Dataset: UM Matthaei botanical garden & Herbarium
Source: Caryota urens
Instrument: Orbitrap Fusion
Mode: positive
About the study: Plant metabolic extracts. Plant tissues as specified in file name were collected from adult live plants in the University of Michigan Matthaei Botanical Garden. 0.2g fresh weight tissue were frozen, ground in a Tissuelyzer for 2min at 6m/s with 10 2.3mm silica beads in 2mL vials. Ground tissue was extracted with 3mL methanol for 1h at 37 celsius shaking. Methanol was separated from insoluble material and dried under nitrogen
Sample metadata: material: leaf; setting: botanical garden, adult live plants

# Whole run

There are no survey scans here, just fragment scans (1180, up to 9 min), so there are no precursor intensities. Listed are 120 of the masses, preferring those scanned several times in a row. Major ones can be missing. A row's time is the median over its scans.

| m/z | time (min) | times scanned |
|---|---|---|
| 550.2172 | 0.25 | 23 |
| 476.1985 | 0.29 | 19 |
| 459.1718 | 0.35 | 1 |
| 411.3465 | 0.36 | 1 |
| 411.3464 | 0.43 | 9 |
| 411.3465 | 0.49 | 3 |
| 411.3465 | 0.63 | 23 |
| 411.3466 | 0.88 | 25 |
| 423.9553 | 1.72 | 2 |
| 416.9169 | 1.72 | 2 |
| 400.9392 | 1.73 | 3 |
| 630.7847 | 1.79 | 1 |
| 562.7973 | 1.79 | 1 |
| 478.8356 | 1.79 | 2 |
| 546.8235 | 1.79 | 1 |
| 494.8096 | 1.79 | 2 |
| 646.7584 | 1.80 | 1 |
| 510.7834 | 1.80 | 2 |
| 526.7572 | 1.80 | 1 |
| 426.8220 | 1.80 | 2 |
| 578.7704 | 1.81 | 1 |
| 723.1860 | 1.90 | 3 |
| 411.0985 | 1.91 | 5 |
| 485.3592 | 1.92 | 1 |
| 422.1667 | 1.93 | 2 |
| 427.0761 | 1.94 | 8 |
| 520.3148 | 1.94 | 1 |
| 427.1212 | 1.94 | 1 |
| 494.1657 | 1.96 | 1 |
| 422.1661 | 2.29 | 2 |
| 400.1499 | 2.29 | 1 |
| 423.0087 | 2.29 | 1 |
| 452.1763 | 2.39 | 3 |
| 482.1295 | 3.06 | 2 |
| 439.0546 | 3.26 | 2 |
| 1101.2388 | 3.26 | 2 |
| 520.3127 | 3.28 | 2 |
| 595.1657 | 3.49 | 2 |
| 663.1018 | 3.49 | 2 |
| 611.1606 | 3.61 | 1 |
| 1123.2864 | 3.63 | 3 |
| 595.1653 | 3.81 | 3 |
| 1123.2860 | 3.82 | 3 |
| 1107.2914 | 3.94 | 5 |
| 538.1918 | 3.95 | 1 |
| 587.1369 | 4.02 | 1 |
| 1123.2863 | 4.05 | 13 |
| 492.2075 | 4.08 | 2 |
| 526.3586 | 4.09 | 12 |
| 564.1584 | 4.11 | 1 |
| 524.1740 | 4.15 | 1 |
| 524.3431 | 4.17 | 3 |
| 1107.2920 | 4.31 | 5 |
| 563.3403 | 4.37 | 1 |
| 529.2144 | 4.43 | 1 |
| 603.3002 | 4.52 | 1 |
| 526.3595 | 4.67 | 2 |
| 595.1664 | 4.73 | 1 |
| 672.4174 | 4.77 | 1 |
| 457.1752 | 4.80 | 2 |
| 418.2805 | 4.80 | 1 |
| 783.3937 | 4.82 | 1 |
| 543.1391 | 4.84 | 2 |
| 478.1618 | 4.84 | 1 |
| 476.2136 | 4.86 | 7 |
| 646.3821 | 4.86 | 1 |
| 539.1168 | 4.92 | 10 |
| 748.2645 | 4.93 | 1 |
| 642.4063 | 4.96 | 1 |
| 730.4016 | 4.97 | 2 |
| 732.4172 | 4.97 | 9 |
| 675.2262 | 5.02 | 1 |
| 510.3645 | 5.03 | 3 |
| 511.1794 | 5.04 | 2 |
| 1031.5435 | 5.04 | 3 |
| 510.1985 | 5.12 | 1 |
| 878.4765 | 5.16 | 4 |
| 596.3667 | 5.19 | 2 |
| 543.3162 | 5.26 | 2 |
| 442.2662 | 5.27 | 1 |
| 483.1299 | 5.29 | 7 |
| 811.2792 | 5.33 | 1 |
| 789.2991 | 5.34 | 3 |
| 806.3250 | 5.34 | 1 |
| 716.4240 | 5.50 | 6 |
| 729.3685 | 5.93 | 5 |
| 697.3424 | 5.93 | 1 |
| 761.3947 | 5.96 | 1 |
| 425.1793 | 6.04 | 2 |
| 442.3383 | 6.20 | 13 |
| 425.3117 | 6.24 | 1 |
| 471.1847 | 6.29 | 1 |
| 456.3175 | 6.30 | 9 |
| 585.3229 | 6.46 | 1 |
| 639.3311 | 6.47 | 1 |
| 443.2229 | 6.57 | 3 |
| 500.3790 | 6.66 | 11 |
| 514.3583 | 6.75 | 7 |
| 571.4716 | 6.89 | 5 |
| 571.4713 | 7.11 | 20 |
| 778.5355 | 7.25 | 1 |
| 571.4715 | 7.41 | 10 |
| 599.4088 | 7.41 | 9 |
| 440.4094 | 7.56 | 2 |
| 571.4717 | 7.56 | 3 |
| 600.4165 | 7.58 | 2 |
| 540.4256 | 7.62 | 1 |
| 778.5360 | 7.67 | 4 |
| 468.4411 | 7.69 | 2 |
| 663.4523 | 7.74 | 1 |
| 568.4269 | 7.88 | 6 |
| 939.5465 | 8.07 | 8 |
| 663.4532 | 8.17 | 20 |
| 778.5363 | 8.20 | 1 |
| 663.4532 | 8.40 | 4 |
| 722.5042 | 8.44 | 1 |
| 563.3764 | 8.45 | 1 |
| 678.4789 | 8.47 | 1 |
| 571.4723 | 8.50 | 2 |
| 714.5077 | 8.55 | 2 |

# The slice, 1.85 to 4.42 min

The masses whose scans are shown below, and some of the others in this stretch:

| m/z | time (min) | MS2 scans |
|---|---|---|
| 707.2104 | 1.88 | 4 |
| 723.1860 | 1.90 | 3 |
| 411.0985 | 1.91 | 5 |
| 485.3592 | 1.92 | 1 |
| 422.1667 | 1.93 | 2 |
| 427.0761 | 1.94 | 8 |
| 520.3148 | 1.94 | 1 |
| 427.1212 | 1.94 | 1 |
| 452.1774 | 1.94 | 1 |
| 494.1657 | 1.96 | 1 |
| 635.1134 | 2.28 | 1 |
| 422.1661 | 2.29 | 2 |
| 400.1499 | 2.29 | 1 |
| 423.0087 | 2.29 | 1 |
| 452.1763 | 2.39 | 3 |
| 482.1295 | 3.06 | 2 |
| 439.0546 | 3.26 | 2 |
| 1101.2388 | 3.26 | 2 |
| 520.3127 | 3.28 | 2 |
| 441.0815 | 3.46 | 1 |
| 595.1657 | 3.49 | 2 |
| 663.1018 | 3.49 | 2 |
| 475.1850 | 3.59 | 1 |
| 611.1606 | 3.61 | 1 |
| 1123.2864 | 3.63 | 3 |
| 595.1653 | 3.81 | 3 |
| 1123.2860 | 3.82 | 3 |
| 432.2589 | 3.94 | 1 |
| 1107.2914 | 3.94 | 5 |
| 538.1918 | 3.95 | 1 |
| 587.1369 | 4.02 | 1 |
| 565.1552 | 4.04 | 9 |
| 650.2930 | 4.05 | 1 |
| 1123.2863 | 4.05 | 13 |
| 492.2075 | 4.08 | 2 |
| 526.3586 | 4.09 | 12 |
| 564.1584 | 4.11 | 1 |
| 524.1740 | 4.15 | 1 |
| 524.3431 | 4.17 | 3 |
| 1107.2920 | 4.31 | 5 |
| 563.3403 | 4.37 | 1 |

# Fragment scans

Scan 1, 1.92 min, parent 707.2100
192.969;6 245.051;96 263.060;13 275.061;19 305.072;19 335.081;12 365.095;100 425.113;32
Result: Level 4: C21H44N2O22P+.

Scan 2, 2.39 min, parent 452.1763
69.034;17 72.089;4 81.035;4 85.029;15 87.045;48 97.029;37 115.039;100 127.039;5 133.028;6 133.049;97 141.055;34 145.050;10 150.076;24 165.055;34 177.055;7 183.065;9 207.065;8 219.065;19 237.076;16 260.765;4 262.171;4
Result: Ion formula C18H30NO12+; adduct and structure open. Estimated probability 1.00.

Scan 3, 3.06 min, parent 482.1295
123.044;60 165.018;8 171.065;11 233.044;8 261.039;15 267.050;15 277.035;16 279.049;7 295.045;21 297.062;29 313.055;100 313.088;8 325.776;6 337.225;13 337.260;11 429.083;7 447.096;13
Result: Likely formula C21H20O12 ([M+NH4]+, ion C21H24NO12+). Estimated probability 0.97. Class: Flavonoids.

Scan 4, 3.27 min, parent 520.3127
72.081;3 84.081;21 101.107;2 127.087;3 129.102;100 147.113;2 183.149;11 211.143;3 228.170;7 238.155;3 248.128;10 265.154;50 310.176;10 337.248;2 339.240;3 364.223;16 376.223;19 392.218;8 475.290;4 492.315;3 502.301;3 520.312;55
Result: Likely formula C26H41N5O6 ([M+H]+, ion C26H42N5O6+). Estimated probability 0.99.

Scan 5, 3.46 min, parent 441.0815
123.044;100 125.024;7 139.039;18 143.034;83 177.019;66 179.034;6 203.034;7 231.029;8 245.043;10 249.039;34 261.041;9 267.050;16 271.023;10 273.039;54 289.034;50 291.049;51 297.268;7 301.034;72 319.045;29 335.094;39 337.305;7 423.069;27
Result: Ion formula C22H17O10+; adduct and structure open. Estimated probability 1.00.

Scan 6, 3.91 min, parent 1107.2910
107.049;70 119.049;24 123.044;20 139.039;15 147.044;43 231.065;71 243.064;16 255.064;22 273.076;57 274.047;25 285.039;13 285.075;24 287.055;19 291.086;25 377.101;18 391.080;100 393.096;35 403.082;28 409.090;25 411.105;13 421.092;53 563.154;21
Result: Likely formula C60H50O21 ([M+H]+, ion C60H51O21+). Estimated probability 0.78. Class: Flavonoids.
Ranked candidates for C60H50O21 [M+H]+:
  Oc1ccc(C2Oc3c(c(O)cc(O)c3C3c4c(O)cc(O)c(C5c6c(O)cc(O)c(C7c8c(O)cc(O)cc8OC(c8ccc(O)cc8)C7O)c6OC(c6ccc(O)cc6)C5O)c4OC(c4ccc(O)cc4)C3O)C(O)C2O)cc1: 35%
  something else: 65%

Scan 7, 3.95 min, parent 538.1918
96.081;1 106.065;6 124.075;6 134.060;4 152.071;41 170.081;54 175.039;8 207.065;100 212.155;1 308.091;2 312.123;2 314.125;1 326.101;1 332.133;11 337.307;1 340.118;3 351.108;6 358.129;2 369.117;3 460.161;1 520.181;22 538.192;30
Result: Ion formula C25H32NO12+; adduct and structure open. Estimated probability 0.99.

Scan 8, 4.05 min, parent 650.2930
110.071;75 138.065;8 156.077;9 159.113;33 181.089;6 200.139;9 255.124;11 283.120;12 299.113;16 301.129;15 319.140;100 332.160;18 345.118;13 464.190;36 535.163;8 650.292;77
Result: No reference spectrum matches. No formula scored well. Fragments with one fitting formula: 156.077 C6H10N3O2+, 110.071 C5H8N3+. Often a marker: 110.071 (histidine immonium); isomers are possible.

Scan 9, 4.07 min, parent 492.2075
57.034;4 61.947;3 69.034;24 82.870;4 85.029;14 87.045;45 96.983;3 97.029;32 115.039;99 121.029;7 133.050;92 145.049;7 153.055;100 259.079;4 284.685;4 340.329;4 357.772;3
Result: Likely formula C21H30O12 ([M+NH4]+, ion C21H34NO12+). Estimated probability 0.99.

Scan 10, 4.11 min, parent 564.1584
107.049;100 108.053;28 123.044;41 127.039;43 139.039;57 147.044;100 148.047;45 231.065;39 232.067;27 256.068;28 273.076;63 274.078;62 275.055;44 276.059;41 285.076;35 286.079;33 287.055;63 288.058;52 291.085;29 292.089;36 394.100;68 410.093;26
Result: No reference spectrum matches. No formula scored well. Fragments with one fitting formula: 127.039 C6H7O3+, 123.044 C7H7O2+, 107.049 C7H7O+.

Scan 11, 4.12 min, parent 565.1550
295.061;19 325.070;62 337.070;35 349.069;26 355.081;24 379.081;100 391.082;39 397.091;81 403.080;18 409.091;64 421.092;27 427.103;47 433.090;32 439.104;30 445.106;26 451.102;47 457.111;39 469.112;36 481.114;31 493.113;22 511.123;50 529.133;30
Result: Ion formula C26H29O14+; adduct and structure open. Estimated probability 1.00. Class: Flavonoids.

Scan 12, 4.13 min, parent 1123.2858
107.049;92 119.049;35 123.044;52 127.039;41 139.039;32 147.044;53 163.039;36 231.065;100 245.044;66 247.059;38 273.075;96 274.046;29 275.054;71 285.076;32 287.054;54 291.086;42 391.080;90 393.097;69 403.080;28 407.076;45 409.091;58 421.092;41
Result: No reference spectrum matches. No formula scored well. Fragments with one fitting formula: 139.039 C7H7O3+, 123.044 C7H7O2+, 107.049 C7H7O+.

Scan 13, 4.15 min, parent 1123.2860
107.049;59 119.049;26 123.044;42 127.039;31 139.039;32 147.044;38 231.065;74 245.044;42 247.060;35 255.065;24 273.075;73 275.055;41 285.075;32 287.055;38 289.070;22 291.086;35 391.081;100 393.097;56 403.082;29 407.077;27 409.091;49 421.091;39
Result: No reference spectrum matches. No formula scored well. Fragments with one fitting formula: 127.039 C6H7O3+, 123.044 C7H7O2+, 107.049 C7H7O+.

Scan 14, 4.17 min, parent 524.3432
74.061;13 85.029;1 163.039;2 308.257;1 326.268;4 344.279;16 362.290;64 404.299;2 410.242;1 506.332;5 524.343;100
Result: Ion formula C25H50NO10+; adduct and structure open. Estimated probability 0.98. Class: Fatty Acyls.

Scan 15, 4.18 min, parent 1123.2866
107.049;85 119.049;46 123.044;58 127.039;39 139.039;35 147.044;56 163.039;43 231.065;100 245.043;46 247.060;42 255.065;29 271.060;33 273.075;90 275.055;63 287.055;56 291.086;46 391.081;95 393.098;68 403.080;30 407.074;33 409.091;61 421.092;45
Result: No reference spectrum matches. No formula scored well. Fragments with one fitting formula: 123.044 C7H7O2+, 107.049 C7H7O+.

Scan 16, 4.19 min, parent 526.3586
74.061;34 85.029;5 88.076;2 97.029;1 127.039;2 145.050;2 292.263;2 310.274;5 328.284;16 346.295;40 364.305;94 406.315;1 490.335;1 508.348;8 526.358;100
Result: Likely formula C25H51NO10 ([M+H]+, ion C25H52NO10+). Estimated probability 0.91.

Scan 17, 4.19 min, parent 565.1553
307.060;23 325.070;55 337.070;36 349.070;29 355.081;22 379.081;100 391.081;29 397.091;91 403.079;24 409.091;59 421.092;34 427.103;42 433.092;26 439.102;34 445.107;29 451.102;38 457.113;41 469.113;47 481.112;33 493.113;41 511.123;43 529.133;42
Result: Ion formula C26H29O14+; adduct and structure open. Estimated probability 1.00. Class: Flavonoids.

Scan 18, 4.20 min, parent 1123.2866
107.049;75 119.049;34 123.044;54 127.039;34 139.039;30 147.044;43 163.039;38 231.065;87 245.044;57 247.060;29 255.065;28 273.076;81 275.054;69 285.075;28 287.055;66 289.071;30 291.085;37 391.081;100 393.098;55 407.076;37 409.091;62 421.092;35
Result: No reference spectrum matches. No formula scored well. Fragments with one fitting formula: 127.039 C6H7O3+, 123.044 C7H7O2+, 107.049 C7H7O+.

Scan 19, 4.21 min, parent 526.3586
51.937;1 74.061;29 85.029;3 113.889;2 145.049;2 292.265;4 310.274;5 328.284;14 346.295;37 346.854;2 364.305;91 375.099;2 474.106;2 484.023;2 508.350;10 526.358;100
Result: Likely formula C25H51NO10 ([M+H]+, ion C25H52NO10+). Estimated probability 0.91.

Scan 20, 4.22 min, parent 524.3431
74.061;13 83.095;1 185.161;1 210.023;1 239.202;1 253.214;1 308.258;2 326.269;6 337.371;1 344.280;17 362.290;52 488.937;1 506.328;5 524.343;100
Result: Likely formula C25H49NO10 ([M+H]+, ion C25H50NO10+). Estimated probability 0.94. Class: Fatty Acyls.

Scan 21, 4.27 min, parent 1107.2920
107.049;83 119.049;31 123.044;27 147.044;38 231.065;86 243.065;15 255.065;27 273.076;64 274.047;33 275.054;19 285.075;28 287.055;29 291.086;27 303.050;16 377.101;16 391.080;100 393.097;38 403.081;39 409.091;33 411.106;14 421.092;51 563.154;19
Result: Likely formula C60H50O21 ([M+H]+, ion C60H51O21+). Estimated probability 0.78. Class: Flavonoids.
Ranked candidates for C60H50O21 [M+H]+:
  Oc1ccc(C2Oc3c(c(O)cc(O)c3C3c4c(O)cc(O)c(C5c6c(O)cc(O)c(C7c8c(O)cc(O)cc8OC(c8ccc(O)cc8)C7O)c6OC(c6ccc(O)cc6)C5O)c4OC(c4ccc(O)cc4)C3O)C(O)C2O)cc1: 35%
  something else: 65%

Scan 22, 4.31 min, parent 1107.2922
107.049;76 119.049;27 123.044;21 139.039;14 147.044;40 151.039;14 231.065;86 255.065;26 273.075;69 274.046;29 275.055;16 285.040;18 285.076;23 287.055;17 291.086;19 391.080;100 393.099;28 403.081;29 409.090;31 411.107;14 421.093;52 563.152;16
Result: Best ion formula, uncertain: C60H51O21+. Estimated probability 0.78. Class: Flavonoids.

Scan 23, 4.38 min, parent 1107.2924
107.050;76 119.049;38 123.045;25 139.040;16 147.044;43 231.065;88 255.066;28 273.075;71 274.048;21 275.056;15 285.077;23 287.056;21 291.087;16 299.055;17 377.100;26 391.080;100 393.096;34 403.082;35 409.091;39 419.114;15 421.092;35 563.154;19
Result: Likely formula C60H50O21 ([M+H]+, ion C60H51O21+). Estimated probability 0.77. Class: Flavonoids.
Ranked candidates for C60H50O21 [M+H]+:
  Oc1ccc(C2Oc3c(c(O)cc(O)c3C3c4c(O)cc(O)c(C5c6c(O)cc(O)c(C7c8c(O)cc(O)cc8OC(c8ccc(O)cc8)C7O)c6OC(c6ccc(O)cc6)C5O)c4OC(c4ccc(O)cc4)C3O)C(O)C2O)cc1: 35%
  something else: 65%

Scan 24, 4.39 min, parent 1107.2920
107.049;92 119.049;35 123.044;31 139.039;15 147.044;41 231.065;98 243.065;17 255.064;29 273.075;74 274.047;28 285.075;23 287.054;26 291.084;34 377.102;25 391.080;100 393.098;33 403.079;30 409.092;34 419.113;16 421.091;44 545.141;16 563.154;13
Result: Likely formula C60H50O21 ([M+H]+, ion C60H51O21+). Estimated probability 0.77. Class: Flavonoids.
Ranked candidates for C60H50O21 [M+H]+:
  Oc1ccc(C2Oc3c(c(O)cc(O)c3C3c4c(O)cc(O)c(C5c6c(O)cc(O)c(C7c8c(O)cc(O)cc8OC(c8ccc(O)cc8)C7O)c6OC(c6ccc(O)cc6)C5O)c4OC(c4ccc(O)cc4)C3O)C(O)C2O)cc1: 35%
  something else: 65%

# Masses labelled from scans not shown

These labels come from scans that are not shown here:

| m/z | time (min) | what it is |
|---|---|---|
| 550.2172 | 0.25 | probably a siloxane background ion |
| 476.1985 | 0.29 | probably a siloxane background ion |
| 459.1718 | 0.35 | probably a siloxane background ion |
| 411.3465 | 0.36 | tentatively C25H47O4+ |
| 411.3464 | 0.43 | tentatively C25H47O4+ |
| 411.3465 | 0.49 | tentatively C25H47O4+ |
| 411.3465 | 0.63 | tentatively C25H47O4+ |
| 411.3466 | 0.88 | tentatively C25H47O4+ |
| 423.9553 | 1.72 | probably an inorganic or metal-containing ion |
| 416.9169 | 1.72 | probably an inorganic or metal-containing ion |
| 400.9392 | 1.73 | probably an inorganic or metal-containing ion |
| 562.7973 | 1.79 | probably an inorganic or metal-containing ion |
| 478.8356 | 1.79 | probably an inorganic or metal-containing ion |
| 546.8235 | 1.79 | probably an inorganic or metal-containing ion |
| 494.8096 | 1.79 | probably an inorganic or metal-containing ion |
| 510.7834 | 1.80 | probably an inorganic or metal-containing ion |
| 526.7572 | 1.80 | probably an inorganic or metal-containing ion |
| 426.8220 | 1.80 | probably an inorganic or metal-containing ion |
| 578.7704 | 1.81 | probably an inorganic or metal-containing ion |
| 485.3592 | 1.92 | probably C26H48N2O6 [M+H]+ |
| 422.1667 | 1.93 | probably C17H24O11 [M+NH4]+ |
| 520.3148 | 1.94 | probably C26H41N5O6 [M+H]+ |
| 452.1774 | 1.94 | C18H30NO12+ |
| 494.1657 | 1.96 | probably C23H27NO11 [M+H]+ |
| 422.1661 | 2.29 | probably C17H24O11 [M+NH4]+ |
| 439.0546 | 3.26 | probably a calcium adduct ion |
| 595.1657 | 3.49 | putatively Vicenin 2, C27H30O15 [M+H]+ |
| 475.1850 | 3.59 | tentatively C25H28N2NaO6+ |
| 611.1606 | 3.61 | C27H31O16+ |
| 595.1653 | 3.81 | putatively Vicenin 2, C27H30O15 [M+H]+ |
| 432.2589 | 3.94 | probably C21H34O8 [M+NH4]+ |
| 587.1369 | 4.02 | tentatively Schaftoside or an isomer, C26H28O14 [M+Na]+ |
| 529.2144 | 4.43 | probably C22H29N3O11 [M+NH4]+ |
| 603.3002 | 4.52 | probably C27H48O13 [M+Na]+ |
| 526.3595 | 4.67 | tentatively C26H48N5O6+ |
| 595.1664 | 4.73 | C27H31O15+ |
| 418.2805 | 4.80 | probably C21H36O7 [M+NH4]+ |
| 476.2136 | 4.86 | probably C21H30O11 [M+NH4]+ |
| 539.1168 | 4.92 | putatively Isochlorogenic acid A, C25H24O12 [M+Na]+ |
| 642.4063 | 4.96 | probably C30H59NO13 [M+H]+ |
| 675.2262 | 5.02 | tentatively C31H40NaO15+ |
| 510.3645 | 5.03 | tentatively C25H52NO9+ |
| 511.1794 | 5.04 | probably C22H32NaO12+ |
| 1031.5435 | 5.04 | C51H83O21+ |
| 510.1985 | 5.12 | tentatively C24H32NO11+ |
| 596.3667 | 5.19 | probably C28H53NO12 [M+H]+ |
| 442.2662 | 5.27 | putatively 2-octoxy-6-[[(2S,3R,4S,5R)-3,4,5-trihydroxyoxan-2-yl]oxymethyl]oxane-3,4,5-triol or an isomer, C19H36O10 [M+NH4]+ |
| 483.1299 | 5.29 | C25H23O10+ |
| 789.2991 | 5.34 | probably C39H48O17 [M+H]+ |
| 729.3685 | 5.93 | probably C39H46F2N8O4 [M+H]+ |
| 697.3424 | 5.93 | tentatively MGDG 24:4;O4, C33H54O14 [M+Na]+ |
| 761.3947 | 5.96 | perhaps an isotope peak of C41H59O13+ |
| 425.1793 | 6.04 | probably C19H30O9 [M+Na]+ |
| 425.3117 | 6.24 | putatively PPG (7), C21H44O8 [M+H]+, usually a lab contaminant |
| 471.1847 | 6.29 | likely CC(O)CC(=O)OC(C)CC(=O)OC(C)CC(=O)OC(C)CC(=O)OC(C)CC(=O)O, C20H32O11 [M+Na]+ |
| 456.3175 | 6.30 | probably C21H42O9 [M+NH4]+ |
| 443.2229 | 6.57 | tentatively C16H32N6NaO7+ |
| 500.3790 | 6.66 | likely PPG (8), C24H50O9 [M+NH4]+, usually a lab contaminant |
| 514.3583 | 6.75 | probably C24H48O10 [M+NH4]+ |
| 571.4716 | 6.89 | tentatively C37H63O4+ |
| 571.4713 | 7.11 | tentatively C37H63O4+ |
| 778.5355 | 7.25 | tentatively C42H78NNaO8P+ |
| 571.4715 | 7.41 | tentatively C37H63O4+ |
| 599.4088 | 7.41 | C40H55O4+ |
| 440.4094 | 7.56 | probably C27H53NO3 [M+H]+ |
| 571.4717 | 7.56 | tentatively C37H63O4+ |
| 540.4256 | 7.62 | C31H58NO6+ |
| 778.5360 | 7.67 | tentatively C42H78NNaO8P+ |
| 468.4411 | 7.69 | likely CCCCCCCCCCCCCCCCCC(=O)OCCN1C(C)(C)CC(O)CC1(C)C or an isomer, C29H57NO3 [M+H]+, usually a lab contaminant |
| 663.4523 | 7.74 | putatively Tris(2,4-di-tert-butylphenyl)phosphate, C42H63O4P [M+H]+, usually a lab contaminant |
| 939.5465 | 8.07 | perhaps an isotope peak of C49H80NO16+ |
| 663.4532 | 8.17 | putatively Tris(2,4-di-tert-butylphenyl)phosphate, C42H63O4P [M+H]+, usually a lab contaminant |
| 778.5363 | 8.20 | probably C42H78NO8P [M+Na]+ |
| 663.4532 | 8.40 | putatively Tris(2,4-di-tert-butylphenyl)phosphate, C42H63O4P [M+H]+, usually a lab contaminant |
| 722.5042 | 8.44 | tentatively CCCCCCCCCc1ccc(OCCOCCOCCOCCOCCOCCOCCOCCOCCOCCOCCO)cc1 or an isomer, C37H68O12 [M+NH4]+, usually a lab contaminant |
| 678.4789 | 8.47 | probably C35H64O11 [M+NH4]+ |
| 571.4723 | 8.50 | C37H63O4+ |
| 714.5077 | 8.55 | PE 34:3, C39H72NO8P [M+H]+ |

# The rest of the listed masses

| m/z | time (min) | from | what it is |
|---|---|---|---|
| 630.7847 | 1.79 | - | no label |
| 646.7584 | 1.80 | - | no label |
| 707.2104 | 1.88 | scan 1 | C21H44N2O22P+ |
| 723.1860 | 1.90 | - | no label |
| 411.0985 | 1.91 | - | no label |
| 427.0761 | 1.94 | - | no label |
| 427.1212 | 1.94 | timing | probably [M+Na]+ of the molecule that gives 422.1667 (C17H24O11) |
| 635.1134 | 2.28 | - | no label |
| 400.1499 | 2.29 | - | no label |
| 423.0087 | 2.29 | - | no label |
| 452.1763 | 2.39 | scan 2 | C18H30NO12+ |
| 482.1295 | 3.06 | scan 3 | probably C21H20O12 [M+NH4]+ |
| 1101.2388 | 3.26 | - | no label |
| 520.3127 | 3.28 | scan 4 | probably C26H41N5O6 [M+H]+ |
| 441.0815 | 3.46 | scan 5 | C22H17O10+ |
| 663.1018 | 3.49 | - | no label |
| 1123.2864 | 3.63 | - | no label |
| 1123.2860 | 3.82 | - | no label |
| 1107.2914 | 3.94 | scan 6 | probably C60H50O21 [M+H]+ |
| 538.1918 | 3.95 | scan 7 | C25H32NO12+ |
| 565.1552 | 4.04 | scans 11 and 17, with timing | probably [M+H]+ of the molecule that gives 587.1369 (tentatively Schaftoside or an isomer) |
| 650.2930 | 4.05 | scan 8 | no label |
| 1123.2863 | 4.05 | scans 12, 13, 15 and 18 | no label |
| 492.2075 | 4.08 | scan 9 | probably C21H30O12 [M+NH4]+ |
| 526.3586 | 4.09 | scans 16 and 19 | probably C25H51NO10 [M+H]+ |
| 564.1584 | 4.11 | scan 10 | no label |
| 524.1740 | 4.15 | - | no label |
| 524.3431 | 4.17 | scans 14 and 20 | probably C25H49NO10 [M+H]+ |
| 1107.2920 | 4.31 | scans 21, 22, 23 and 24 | probably C60H50O21 [M+H]+ |
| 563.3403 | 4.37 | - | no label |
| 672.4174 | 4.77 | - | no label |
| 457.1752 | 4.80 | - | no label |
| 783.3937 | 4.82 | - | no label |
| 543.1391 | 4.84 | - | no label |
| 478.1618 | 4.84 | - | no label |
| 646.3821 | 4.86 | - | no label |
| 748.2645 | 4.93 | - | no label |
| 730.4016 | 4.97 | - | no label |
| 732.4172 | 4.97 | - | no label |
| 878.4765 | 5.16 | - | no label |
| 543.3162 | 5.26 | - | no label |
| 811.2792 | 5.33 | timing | probably [M+Na]+ of the molecule that gives 789.2991 (C39H48O17) |
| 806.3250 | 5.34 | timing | probably [M+NH4]+ of the molecule that gives 789.2991 (C39H48O17) |
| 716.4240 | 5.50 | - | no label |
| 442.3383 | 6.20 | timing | probably [M+NH4]+ of the molecule that gives 425.3117 (putatively PPG (7)), usually a lab contaminant |
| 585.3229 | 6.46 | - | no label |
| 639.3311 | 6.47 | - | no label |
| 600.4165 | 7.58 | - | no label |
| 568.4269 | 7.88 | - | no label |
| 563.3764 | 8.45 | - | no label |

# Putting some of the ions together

- At 1.93 min, 2 masses probably come from one molecule, C17H24O11: 422.1667 [M+NH4]+ and 427.1212 [M+Na]+.
- At 4.02 min, 2 masses probably come from one molecule, tentatively Schaftoside or an isomer (C26H28O14): 587.1369 [M+Na]+ and 565.1552 [M+H]+.
- At 5.34 min, 3 masses probably come from one molecule, C39H48O17: 789.2991 [M+H]+, 811.2792 [M+Na]+ and 806.3250 [M+NH4]+.
- At 6.24 min, 2 masses probably come from one molecule, putatively PPG (7) (C21H44O8), usually a lab contaminant: 425.3117 [M+H]+ and 442.3383 [M+NH4]+.